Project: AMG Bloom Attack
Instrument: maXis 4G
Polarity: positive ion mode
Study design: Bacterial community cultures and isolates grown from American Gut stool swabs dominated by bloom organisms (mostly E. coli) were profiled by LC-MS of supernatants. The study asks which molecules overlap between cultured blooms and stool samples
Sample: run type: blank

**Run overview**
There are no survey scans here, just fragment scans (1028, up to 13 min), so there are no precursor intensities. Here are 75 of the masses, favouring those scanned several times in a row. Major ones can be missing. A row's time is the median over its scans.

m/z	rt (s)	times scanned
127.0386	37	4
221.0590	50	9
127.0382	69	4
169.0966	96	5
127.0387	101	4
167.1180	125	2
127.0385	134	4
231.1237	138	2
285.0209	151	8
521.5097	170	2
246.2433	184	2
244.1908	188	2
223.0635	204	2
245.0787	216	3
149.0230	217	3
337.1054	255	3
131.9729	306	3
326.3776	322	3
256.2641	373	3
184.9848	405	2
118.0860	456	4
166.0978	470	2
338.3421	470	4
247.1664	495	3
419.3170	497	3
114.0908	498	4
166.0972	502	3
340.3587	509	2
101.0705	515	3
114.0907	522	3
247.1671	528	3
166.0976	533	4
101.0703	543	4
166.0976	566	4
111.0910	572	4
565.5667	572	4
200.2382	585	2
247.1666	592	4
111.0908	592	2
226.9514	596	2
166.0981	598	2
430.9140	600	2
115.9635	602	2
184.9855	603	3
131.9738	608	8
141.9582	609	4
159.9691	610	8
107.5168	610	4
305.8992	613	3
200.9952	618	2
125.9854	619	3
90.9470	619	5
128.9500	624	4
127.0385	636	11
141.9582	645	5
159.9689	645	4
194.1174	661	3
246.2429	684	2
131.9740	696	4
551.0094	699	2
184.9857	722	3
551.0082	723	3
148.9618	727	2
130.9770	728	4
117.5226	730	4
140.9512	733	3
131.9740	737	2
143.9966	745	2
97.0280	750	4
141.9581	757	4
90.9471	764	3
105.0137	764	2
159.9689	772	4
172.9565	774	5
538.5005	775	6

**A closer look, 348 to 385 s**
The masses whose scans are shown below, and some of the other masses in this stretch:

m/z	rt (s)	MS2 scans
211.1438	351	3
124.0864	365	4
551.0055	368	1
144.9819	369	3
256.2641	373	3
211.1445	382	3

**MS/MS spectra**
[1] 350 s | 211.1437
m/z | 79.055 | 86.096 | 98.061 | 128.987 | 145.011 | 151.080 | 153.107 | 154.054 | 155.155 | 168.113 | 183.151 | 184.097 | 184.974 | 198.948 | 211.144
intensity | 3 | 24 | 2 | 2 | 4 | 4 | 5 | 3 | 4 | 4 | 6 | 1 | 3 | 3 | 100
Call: C11H19N2O2+; most likely C11H18N2O2 as [M+H]+. No structure assigned.
Ranked candidates for C11H18N2O2 [M+H]+: Cyclo(proline-leucine), CC(C)CC1NC(=O)C2CCCN2C1=O: 16%; none of these: 84%
Annotated peaks: 79.055 C6H7+ loss of C5H12N2O2; 86.096 C5H12N+ loss of C6H7NO2; 98.061 C5H8NO+ loss of C6H11NO; 155.155 C9H19N2+ loss of C2O2; 211.144 C11H19N2O2+ (precursor)

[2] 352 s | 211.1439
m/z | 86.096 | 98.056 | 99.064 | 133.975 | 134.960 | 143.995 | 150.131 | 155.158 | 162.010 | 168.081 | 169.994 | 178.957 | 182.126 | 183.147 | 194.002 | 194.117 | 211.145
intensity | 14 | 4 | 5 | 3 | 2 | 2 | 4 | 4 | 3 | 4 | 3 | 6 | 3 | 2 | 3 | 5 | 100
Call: Tentative composition C11H19N2O2+.

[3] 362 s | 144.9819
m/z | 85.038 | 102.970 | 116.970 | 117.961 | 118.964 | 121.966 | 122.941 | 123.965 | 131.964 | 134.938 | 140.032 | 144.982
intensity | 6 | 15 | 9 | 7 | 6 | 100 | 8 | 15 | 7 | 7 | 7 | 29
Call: Likely inorganic or metal-containing ion.

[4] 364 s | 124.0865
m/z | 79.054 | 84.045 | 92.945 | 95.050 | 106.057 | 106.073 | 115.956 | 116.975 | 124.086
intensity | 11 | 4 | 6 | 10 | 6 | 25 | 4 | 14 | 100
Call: The ion is C6H10N3+. A better scan would help confirm this.

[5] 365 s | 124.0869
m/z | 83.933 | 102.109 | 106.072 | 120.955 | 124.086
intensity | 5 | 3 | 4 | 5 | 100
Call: The ion is C6H10N3+. A better scan would help confirm this.

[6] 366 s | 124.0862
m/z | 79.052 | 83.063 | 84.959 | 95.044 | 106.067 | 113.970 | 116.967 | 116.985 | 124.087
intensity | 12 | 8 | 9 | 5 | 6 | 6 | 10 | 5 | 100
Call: The ion is C6H10N3+. A better scan would help confirm this.

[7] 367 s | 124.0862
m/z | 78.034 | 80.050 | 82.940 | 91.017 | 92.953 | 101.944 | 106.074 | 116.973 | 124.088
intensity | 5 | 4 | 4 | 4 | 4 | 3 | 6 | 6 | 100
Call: The ion is C6H10N3+. A better scan would help confirm this.

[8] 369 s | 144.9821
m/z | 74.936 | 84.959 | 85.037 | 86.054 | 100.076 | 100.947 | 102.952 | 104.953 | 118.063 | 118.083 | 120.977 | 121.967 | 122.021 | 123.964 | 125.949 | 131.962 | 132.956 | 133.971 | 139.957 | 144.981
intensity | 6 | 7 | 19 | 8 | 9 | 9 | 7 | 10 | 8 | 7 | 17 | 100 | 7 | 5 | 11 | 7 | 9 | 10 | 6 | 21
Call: Likely inorganic or metal-containing ion. A better scan would help confirm this.

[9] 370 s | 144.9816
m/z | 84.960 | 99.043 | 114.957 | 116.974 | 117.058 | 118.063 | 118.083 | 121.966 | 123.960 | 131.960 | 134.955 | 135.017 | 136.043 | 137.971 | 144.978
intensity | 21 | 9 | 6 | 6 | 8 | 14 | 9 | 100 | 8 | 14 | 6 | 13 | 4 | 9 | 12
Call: Likely inorganic or metal-containing ion.

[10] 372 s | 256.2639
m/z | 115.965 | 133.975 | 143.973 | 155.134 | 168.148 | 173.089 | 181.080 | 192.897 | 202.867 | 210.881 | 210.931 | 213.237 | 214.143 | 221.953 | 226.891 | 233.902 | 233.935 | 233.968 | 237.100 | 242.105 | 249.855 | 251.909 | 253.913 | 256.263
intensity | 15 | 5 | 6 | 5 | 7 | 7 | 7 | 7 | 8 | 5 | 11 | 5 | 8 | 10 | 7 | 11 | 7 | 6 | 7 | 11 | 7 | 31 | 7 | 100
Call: Tentative composition C16H34NO+. A better scan would help confirm this.

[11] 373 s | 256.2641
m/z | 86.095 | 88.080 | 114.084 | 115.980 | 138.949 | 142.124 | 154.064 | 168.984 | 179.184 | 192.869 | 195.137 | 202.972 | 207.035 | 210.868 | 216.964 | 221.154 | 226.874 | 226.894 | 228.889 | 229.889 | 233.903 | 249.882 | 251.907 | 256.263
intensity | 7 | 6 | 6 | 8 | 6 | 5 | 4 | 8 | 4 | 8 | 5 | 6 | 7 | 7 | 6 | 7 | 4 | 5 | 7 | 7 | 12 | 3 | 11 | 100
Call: Tentative composition C16H34NO+. A better scan would help confirm this.

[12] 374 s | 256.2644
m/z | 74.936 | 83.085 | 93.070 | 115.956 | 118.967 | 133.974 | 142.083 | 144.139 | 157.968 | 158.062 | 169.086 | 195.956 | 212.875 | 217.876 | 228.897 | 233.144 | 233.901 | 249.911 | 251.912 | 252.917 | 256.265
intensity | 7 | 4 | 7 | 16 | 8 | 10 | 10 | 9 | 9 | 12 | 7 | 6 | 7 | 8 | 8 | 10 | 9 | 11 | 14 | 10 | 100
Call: Tentative composition C16H34NO+. A better scan would help confirm this.

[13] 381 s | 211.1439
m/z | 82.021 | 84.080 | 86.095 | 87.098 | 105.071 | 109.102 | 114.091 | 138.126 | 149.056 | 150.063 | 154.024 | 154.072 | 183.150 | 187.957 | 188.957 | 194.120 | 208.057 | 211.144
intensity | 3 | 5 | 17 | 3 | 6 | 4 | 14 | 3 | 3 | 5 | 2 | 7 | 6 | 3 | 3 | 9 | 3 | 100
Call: Tentatively Cyclo(proline-leucine), CC(C)CC1NC(=O)C2CCCN2C1=O or a related isomer (C11H18N2O2, [M+H]+).
Ranked candidates for C11H18N2O2 [M+H]+: Cyclo(proline-leucine), CC(C)CC1NC(=O)C2CCCN2C1=O: 44%; CCCCC1NC(=O)C2CCCN2C1=O: 7%; none of these: 49%
Annotated peaks: 84.080 C5H10N+ loss of C6H9NO2; 86.095 C5H12N+ loss of C6H7NO2; 105.071 C8H9+ loss of C3H10N2O2; 109.102 C8H13+ loss of C3H6N2O2; 114.091 C6H12NO+ loss of C5H7NO; 138.126 C9H16N+ loss of C2H3NO2; 183.150 C10H19N2O+ loss of CO; 211.144 C11H19N2O2+ (precursor)

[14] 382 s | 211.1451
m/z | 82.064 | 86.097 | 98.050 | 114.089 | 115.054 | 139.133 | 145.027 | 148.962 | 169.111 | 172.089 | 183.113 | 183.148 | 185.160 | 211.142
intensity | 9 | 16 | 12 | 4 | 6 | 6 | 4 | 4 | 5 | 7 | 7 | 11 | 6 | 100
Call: Tentative composition C11H19N2O2+.

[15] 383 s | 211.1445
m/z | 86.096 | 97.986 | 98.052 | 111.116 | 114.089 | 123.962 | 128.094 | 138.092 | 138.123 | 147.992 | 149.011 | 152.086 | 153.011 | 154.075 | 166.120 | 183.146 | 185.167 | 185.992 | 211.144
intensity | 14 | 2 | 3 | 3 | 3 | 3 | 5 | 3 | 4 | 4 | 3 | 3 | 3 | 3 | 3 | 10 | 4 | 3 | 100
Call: C11H19N2O2+; most likely C11H18N2O2 as [M+H]+. No structure assigned.

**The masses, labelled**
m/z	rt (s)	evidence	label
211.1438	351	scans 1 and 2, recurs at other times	probably C11H18N2O2 [M+H]+ (perhaps background, or a peak's tail)
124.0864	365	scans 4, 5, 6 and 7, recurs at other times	probably C6H10N3+ (perhaps background, or a peak's tail)
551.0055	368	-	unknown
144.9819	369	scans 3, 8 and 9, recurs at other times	probably an inorganic or metal-containing ion (perhaps background, or a peak's tail)
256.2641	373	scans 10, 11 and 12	tentatively C16H34NO+
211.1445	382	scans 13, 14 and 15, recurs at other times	tentatively Cyclo(proline-leucine) or an isomer, C11H18N2O2 [M+H]+ (perhaps background, or a peak's tail)